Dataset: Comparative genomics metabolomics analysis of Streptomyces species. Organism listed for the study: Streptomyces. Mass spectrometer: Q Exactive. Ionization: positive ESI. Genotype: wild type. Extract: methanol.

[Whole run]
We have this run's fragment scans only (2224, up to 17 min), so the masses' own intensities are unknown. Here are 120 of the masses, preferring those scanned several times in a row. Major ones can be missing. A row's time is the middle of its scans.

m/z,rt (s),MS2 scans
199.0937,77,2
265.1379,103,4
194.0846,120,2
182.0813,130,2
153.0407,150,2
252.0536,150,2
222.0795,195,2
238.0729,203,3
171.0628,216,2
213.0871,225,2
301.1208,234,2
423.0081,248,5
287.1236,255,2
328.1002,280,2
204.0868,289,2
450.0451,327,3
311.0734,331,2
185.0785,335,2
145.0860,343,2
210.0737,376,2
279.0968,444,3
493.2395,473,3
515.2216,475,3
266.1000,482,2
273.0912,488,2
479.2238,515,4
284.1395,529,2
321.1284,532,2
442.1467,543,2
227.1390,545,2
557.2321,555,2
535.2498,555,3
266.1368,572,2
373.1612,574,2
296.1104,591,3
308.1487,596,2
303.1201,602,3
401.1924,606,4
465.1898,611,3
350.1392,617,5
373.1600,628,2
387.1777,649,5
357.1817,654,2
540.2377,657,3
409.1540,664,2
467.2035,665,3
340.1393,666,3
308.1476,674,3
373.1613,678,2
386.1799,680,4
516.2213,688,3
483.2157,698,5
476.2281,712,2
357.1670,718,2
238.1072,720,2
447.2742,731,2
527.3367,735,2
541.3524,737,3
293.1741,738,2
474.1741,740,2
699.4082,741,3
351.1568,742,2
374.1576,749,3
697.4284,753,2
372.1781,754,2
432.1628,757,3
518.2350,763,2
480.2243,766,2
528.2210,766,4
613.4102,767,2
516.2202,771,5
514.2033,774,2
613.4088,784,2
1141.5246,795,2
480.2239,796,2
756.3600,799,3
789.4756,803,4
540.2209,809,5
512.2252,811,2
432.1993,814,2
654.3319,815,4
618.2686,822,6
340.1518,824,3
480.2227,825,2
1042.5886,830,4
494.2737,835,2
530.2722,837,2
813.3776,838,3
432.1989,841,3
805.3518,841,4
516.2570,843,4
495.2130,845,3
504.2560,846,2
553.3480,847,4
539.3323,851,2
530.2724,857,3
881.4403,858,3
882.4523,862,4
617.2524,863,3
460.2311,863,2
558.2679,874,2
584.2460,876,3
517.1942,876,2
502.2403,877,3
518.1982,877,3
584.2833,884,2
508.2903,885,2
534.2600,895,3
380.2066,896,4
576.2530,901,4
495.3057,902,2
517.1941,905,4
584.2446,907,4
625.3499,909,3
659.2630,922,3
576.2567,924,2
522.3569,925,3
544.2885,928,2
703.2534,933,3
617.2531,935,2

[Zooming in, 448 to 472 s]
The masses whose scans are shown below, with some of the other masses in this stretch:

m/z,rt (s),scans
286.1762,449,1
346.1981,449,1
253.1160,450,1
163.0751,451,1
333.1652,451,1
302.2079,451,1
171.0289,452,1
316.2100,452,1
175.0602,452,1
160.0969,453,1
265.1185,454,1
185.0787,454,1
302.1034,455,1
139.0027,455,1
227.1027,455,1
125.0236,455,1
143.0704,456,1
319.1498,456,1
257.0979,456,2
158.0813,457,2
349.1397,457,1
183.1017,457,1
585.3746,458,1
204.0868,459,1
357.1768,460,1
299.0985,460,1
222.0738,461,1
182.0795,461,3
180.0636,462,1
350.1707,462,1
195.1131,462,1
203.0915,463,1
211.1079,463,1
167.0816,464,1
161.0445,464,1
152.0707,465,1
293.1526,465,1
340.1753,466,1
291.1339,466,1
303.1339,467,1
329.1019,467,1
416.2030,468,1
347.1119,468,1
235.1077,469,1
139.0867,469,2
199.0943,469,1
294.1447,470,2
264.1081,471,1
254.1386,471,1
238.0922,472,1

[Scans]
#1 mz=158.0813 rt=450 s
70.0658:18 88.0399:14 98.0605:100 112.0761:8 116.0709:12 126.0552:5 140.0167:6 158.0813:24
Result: Composition C7H12NO3+; not identified further. (p = 1.00).
Annotated peaks:
  m/z 158.0813 precursor
  m/z 126.0552 C6H8NO2+
  m/z 116.0709 C5H10NO2+
  m/z 112.0761 C6H10NO+
  m/z 98.0605 C5H8NO+
  m/z 88.0399 C3H6NO2+
  m/z 70.0658 C4H8N+

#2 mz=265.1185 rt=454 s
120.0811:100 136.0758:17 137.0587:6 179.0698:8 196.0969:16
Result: Ion C13H17N2O4+, likely [M+H]+ of C13H16N2O4; structure open. (p = 0.84). Likely class: Carboxylic acids and derivatives.
Annotated peaks:
  m/z 196.0969 C10H14NO3+
  m/z 179.0698 C10H11O3+
  m/z 136.0758 C8H10NO+
  m/z 120.0811 C8H10N+

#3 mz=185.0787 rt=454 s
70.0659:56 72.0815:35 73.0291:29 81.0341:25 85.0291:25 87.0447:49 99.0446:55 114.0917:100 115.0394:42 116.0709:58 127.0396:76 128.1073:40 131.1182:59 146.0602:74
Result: Fragments with one fitting formula: 127.0396 C6H7O3+, 116.0709 C5H10NO2+, 115.0394 C5H7O3+, 87.0447 C4H7O2+, 73.0291 C3H5O2+.

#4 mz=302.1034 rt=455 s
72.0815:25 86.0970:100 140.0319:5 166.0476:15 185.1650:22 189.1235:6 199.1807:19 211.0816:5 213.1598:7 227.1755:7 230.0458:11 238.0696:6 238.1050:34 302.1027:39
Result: Fragments with one fitting formula: 86.0970 C5H12N+, 72.0815 C4H10N+. Often a marker: 86.0970 (leucine or isoleucine immonium); isomers are possible.

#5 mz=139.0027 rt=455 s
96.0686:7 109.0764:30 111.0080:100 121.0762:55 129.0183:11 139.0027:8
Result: Tentative composition C6H3O4+. (p = 0.88).
Annotated peaks:
  m/z 139.0027 precursor
  m/z 111.0080 C5H3O3+

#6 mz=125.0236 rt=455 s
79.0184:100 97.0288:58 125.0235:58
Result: Tentative composition C6H5O3+. (p = 0.79).
Annotated peaks:
  m/z 125.0235 precursor
  m/z 97.0288 C5H5O2+
  m/z 79.0184 C5H3O+

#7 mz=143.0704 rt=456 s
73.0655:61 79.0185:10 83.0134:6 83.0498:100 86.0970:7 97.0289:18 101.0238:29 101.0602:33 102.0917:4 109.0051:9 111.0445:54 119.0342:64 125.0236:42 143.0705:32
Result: Composition C7H11O3+; not identified further. (p = 0.99).
Annotated peaks:
  m/z 143.0705 precursor
  m/z 111.0445 C6H7O2+
  m/z 101.0602 C5H9O2+
  m/z 101.0238 C4H5O3+
  m/z 97.0289 C5H5O2+
  m/z 83.0498 C5H7O+
  m/z 83.0134 C4H3O2+
  m/z 79.0185 C5H3O+
  m/z 73.0655 C4H9O+

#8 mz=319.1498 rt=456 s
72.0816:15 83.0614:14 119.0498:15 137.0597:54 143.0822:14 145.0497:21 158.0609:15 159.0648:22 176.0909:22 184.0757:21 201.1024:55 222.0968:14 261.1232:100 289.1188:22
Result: Fragments with one fitting formula: 145.0497 C6H9O4+, 143.0822 C6H11N2O2+.

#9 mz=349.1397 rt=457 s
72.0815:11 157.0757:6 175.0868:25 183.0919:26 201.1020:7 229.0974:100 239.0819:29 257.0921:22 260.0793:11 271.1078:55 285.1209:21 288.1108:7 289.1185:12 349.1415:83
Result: Ion C17H21N2O6+, likely [M+H]+ of C17H20N2O6; structure open. (p = 0.77).
Annotated peaks:
  m/z 349.1415 precursor
  m/z 289.1185 C15H17N2O4+
  m/z 285.1209 C13H19NO6+•
  m/z 271.1078 C15H15N2O3+
  m/z 260.0793 C13H12N2O4+•
  m/z 257.0921 C14H13N2O3+
  m/z 239.0819 C14H11N2O2+
  m/z 229.0974 C13H13N2O2+
  m/z 201.1020 C12H13N2O+
  m/z 183.0919 C12H11N2+
  m/z 175.0868 C10H11N2O+
  m/z 157.0757 C10H9N2+
  m/z 72.0815 C4H10N+

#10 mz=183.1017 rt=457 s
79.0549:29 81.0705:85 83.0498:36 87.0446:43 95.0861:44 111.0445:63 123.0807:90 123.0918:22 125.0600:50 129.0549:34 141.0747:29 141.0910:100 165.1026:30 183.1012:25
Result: Composition C10H15O3+; not identified further. (p = 1.00).
Annotated peaks:
  m/z 183.1012 precursor
  m/z 141.0910 C8H13O2+
  m/z 129.0549 C6H9O3+
  m/z 125.0600 C7H9O2+
  m/z 123.0807 C8H11O+
  m/z 111.0445 C6H7O2+
  m/z 95.0861 C7H11+
  m/z 87.0446 C4H7O2+
  m/z 83.0498 C5H7O+
  m/z 81.0705 C6H9+
  m/z 79.0549 C6H7+

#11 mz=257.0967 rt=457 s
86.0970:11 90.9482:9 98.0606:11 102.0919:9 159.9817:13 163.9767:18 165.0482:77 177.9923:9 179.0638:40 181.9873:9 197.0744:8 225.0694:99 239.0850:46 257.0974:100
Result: Fragments with one fitting formula: 102.0919 C5H12NO+, 98.0606 C5H8NO+, 86.0970 C5H12N+.

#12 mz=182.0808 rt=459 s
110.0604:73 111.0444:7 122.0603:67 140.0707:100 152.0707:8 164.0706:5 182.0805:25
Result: Ion C9H12NO3+, likely [M+H]+ of C9H11NO3; structure open. (p = 0.87).
Annotated peaks:
  m/z 182.0805 precursor
  m/z 164.0706 C9H10NO2+
  m/z 152.0707 C8H10NO2+
  m/z 140.0707 C7H10NO2+
  m/z 122.0603 C7H8NO+
  m/z 111.0444 C6H7O2+
  m/z 110.0604 C6H8NO+

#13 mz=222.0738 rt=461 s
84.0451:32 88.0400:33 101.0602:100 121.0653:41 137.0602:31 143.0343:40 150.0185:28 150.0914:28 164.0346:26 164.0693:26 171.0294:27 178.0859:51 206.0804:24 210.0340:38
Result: Tentative composition C9H13NNaO4+. (p = 0.60).
Annotated peaks:
  m/z 164.0693 C7H11NNaO2+
  m/z 143.0343 C6H7O4+
  m/z 137.0602 C8H9O2+
  m/z 121.0653 C8H9O+
  m/z 101.0602 C5H9O2+
  m/z 88.0400 C3H6NO2+
  m/z 84.0451 C4H6NO+

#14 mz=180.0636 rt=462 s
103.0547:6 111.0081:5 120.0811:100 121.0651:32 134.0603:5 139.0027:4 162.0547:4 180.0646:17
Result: Tentative composition C7H11NNaO3+. Another ion of the same compound would help confirm this. Much of the strong signal is not assigned to this ion.

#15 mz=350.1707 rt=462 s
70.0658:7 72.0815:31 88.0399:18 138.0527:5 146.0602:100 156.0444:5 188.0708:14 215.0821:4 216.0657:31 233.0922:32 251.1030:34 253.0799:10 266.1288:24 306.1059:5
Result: Ion C17H24N3O5+, likely [M+H]+ of C17H23N3O5; structure open. (p = 0.90).
Annotated peaks:
  m/z 266.1288 C16H16N3O+
  m/z 251.1030 C12H15N2O4+
  m/z 233.0922 C12H13N2O3+
  m/z 216.0657 C12H10NO3+
  m/z 215.0821 C12H11N2O2+
  m/z 188.0708 C11H10NO2+
  m/z 156.0444 C10H6NO+
  m/z 146.0602 C9H8NO+
  m/z 88.0399 C3H6NO2+
  m/z 72.0815 C4H10N+
  m/z 70.0658 C4H8N+

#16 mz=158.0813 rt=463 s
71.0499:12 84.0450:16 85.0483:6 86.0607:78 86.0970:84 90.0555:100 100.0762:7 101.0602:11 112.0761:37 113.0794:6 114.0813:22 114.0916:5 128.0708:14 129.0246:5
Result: Ion C7H12NO3+, likely [M+H]+ of C7H11NO3; structure open. (p = 0.95).
Annotated peaks:
  m/z 128.0708 C6H10NO2+
  m/z 114.0916 C6H12NO+
  m/z 112.0761 C6H10NO+
  m/z 101.0602 C5H9O2+
  m/z 100.0762 C5H10NO+
  m/z 90.0555 C3H8NO2+
  m/z 86.0970 C5H12N+
  m/z 86.0607 C4H8NO+
  m/z 84.0450 C4H6NO+
  m/z 71.0499 C4H7O+

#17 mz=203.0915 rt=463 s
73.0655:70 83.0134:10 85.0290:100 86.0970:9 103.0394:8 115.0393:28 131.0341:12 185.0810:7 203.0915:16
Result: Tentative composition C9H15O5+. (p = 0.81).
Annotated peaks:
  m/z 203.0915 precursor
  m/z 185.0810 C9H13O4+
  m/z 131.0341 C5H7O4+
  m/z 115.0393 C5H7O3+
  m/z 103.0394 C4H7O3+
  m/z 85.0290 C4H5O2+
  m/z 83.0134 C4H3O2+
  m/z 73.0655 C4H9O+

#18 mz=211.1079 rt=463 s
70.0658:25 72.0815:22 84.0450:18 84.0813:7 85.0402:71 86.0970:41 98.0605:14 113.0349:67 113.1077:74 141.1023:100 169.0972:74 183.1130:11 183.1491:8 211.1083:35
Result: Composition C10H15N2O3+; not identified further. (p = 0.99).
Annotated peaks:
  m/z 211.1083 precursor
  m/z 183.1130 C9H15N2O2+
  m/z 169.0972 C8H13N2O2+
  m/z 141.1023 C7H13N2O+
  m/z 113.1077 C6H13N2+
  m/z 113.0349 C4H5N2O2+
  m/z 98.0605 C5H8NO+
  m/z 86.0970 C5H12N+
  m/z 85.0402 C3H5N2O+
  m/z 84.0813 C5H10N+
  m/z 84.0450 C4H6NO+
  m/z 72.0815 C4H10N+
  m/z 70.0658 C4H8N+

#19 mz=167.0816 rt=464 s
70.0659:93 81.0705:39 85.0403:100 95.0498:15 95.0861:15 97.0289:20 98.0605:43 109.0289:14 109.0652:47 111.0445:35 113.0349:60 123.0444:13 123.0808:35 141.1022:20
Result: Composition C8H11N2O2+; not identified further. (p = 0.98).
Annotated peaks:
  m/z 123.0444 C7H7O2+
  m/z 113.0349 C4H5N2O2+
  m/z 111.0445 C6H7O2+
  m/z 109.0652 C7H9O+
  m/z 109.0289 C6H5O2+
  m/z 98.0605 C5H8NO+
  m/z 97.0289 C5H5O2+
  m/z 95.0861 C7H11+
  m/z 95.0498 C6H7O+
  m/z 85.0403 C3H5N2O+
  m/z 81.0705 C6H9+
  m/z 70.0659 C4H8N+

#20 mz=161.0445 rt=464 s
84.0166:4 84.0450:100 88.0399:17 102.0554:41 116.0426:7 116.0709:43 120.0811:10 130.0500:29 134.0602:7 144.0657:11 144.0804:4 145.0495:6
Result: Fragments with one fitting formula: 88.0399 C3H6NO2+, 84.0450 C4H6NO+. Often a marker: 84.0450 (glutamate or glutamine fragment); isomers are possible.

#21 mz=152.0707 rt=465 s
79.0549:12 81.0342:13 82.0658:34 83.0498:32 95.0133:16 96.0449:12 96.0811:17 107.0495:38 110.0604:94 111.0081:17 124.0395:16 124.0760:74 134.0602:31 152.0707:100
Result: Composition C8H10NO2+; not identified further. (p = 1.00).
Annotated peaks:
  m/z 152.0707 precursor
  m/z 134.0602 C8H8NO+
  m/z 124.0760 C7H10NO+
  m/z 124.0395 C6H6NO2+
  m/z 110.0604 C6H8NO+
  m/z 107.0495 C7H7O+
  m/z 96.0811 C6H10N+
  m/z 96.0449 C5H6NO+
  m/z 95.0133 C5H3O2+
  m/z 83.0498 C5H7O+
  m/z 82.0658 C5H8N+
  m/z 81.0342 C5H5O+
  m/z 79.0549 C6H7+

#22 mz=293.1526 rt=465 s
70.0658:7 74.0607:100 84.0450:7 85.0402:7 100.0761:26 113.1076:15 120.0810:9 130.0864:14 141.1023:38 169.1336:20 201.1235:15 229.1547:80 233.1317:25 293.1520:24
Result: Ion C12H25N2O4S+, likely [M+H]+ of C12H24N2O4S; structure open. (p = 0.78). Likely class: Carboxylic acids and derivatives.
Annotated peaks:
  m/z 293.1520 precursor
  m/z 233.1317 C10H21N2O2S+
  m/z 229.1547 C11H21N2O3+
  m/z 201.1235 C9H17N2O3+
  m/z 169.1336 C9H17N2O+
  m/z 141.1023 C7H13N2O+
  m/z 130.0864 C6H12NO2+
  m/z 120.0810 C8H10N+
  m/z 113.1076 C6H13N2+
  m/z 100.0761 C5H10NO+
  m/z 85.0402 C3H5N2O+
  m/z 84.0450 C4H6NO+
  m/z 74.0607 C3H8NO+
  m/z 70.0658 C4H8N+

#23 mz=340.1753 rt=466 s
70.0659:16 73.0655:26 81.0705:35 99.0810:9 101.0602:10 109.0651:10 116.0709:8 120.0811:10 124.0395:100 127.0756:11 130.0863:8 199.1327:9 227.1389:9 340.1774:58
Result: Tentative composition C17H26NO6+. (p = 0.61).
Annotated peaks:
  m/z 340.1774 precursor
  m/z 199.1327 C11H19O3+
  m/z 130.0863 C6H12NO2+
  m/z 127.0756 C7H11O2+
  m/z 124.0395 C6H6NO2+
  m/z 120.0811 C8H10N+
  m/z 116.0709 C5H10NO2+
  m/z 109.0651 C7H9O+
  m/z 101.0602 C5H9O2+
  m/z 99.0810 C6H11O+
  m/z 81.0705 C6H9+
  m/z 73.0655 C4H9O+
  m/z 70.0659 C4H8N+

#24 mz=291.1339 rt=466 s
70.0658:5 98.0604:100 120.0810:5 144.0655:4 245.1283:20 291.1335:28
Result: Ion C15H19N2O4+, likely [M+H]+ of C15H18N2O4; structure open. (p = 0.93).
Annotated peaks:
  m/z 291.1335 precursor
  m/z 245.1283 C14H17N2O2+
  m/z 144.0655 C6H10NO3+
  m/z 120.0810 C8H10N+
  m/z 98.0604 C5H8NO+
  m/z 70.0658 C4H8N+
Chance of each structure for C15H18N2O4 [M+H]+:
  O=C1CCN(CC(=O)NC(Cc2ccccc2)C(=O)O)C1 (15%)
  CN1C(=O)CCC1C(=O)NC(Cc1ccccc1)C(=O)O (9%)
  not listed (76%)

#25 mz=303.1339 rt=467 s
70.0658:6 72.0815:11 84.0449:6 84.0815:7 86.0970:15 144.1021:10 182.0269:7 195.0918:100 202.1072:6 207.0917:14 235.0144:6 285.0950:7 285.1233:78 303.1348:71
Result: [M+H]+ of C16H18N2O4; best candidate, uncertain: Aspergillspin B, OCC(O)C(O)CC(O)c1nccc2c1[nH]c1ccccc12. (p = 0.63).
Annotated peaks:
  m/z 303.1348 precursor
  m/z 285.1233 C16H17N2O3+
  m/z 207.0917 C14H11N2+
  m/z 195.0918 C13H11N2+
  m/z 144.1021 C7H14NO2+
  m/z 86.0970 C5H12N+
  m/z 84.0815 C5H10N+
  m/z 84.0449 C4H6NO+
  m/z 72.0815 C4H10N+
  m/z 70.0658 C4H8N+
Chance of each structure for C16H18N2O4 [M+H]+:
  Aspergillspin B, OCC(O)C(O)CC(O)c1nccc2c1[nH]c1ccccc12 (63%)
  not listed (37%)

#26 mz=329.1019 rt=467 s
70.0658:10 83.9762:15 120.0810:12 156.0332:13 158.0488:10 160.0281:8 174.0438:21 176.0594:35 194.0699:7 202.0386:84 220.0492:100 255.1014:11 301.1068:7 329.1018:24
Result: Neutral losses: C2H2O3 to 255.1014. Fragments with one fitting formula: 120.0810 C8H10N+, 70.0658 C4H8N+.

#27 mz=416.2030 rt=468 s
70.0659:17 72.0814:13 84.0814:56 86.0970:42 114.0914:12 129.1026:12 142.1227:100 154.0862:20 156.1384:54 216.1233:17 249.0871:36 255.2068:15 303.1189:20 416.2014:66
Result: Tentative composition C18H30N3O8+. (p = 0.61).
Annotated peaks:
  m/z 416.2014 precursor
  m/z 303.1189 C12H19N2O7+
  m/z 255.2068 C14H27N2O2+
  m/z 216.1233 C10H18NO4+
  m/z 156.1384 C9H18NO+
  m/z 154.0862 C8H12NO2+
  m/z 142.1227 C8H16NO+
  m/z 129.1026 C6H13N2O+
  m/z 114.0914 C6H12NO+
  m/z 86.0970 C5H12N+
  m/z 84.0814 C5H10N+
  m/z 72.0814 C4H10N+
  m/z 70.0659 C4H8N+

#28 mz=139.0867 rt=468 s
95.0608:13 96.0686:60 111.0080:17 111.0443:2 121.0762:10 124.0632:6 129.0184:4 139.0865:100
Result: Composition C7H11N2O+; not identified further. (p = 0.93).
Annotated peaks:
  m/z 139.0865 precursor
  m/z 124.0632 C6H8N2O+•
  m/z 121.0762 C7H9N2+
  m/z 95.0608 C5H7N2+

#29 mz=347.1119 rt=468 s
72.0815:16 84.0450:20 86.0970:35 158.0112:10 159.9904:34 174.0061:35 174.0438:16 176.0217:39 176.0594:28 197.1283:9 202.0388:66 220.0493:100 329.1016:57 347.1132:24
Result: Neutral losses: H2O to 329.1016. Fragments with one fitting formula: 86.0970 C5H12N+, 84.0450 C4H6NO+, 72.0815 C4H10N+. Often a marker: 86.0970 (leucine or isoleucine immonium), 84.0450 (glutamate or glutamine fragment); isomers are possible.

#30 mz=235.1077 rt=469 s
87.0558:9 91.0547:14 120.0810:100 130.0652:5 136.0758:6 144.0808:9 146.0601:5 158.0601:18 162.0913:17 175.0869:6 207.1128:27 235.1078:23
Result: [M+H]+ of C12H14N2O3; a weak lead is CYCLO(-PHE-SER), O=C1NC(Cc2ccccc2)C(=O)NC1CO or something close to it. (p = 0.60). Likely class: Carboxylic acids and derivatives.
Annotated peaks:
  m/z 235.1078 precursor
  m/z 207.1128 C11H15N2O2+
  m/z 175.0869 C10H11N2O+
  m/z 162.0913 C10H12NO+
  m/z 158.0601 C10H8NO+
  m/z 146.0601 C9H8NO+
  m/z 144.0808 C10H10N+
  m/z 136.0758 C8H10NO+
  m/z 130.0652 C9H8N+
  m/z 120.0810 C8H10N+
  m/z 91.0547 C7H7+
  m/z 87.0558 C3H7N2O+

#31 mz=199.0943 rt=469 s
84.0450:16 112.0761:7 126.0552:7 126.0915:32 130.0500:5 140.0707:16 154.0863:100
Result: Fragments with one fitting formula: 154.0863 C8H12NO2+, 140.0707 C7H10NO2+, 126.0915 C7H12NO+, 126.0552 C6H8NO2+.

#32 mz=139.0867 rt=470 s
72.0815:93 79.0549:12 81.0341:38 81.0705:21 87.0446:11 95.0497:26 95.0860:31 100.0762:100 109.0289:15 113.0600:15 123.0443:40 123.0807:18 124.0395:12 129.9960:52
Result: Ion C7H11N2O+, likely [M+H]+ of C7H10N2O; structure open. (p = 0.93).
Annotated peaks:
  m/z 100.0762 C5H10NO+
  m/z 95.0497 C6H7O+
  m/z 81.0705 C6H9+
  m/z 81.0341 C5H5O+
  m/z 79.0549 C6H7+
  m/z 72.0815 C4H10N+

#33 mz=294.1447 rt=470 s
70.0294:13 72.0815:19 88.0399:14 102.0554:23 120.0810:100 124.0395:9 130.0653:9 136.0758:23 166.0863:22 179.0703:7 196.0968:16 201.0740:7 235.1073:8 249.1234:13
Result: Tentative composition C14H20N3O4+. (p = 0.60).
Annotated peaks:
  m/z 249.1234 C13H17N2O3+
  m/z 235.1073 C12H15N2O3+
  m/z 196.0968 C10H14NO3+
  m/z 179.0703 C10H11O3+
  m/z 166.0863 C9H12NO2+
  m/z 136.0758 C8H10NO+
  m/z 130.0653 C9H8N+
  m/z 124.0395 C6H6NO2+
  m/z 120.0810 C8H10N+
  m/z 102.0554 C4H8NO2+
  m/z 88.0399 C3H6NO2+
  m/z 72.0815 C4H10N+
  m/z 70.0294 C3H4NO+

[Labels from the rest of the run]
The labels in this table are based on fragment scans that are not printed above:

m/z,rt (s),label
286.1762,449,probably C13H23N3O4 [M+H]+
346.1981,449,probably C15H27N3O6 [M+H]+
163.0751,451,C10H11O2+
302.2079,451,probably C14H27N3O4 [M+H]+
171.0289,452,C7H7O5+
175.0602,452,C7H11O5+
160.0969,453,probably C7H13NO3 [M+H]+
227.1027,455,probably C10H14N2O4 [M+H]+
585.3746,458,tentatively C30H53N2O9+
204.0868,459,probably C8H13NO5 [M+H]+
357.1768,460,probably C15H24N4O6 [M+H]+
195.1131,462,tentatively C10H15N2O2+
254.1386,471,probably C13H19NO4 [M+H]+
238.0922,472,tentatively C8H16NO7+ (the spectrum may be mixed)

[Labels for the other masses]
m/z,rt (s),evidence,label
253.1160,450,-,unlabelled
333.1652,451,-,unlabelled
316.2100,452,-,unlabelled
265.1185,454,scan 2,probably C13H16N2O4 [M+H]+
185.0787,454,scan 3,unlabelled
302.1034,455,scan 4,unlabelled
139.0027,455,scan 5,tentatively C6H3O4+
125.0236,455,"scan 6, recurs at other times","tentatively C6H5O3+ (perhaps background, or a peak's tail)"
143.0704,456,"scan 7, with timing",probably [M+H-NH3]+ of the molecule that gives 160.0969 (C7H13NO3)
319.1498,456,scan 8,unlabelled
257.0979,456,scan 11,unlabelled
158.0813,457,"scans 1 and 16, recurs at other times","probably C7H11NO3 [M+H]+ (perhaps background, or a peak's tail)"
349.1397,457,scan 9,probably C17H20N2O6 [M+H]+
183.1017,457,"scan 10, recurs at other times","C10H15O3+ (perhaps background, or a peak's tail)"
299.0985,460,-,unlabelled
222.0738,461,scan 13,tentatively C9H13NNaO4+
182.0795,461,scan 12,probably C9H11NO3 [M+H]+
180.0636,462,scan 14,tentatively C7H11NNaO3+ (the spectrum may be mixed)
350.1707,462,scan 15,probably C17H23N3O5 [M+H]+
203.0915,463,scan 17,tentatively C9H15O5+
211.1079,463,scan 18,C10H15N2O3+
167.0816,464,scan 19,C8H11N2O2+
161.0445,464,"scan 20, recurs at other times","unlabelled (perhaps background, or a peak's tail)"
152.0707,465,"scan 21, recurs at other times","C8H10NO2+ (perhaps background, or a peak's tail)"
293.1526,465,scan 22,probably C12H24N2O4S [M+H]+
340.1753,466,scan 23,tentatively C17H26NO6+
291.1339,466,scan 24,probably C15H18N2O4 [M+H]+
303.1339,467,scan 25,"tentatively Aspergillspin B, C16H18N2O4 [M+H]+"
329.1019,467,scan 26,unlabelled
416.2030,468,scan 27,tentatively C18H30N3O8+
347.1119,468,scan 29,unlabelled
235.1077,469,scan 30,"tentatively CYCLO(-PHE-SER) or an isomer, C12H14N2O3 [M+H]+"
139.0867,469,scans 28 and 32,probably C7H10N2O [M+H]+
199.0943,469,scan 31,unlabelled
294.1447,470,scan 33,tentatively C14H20N3O4+
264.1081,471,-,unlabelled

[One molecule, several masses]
- At 453 s, 2 masses probably come from one molecule, C7H13NO3: 160.0969 [M+H]+ and 143.0704 [M+H-NH3]+.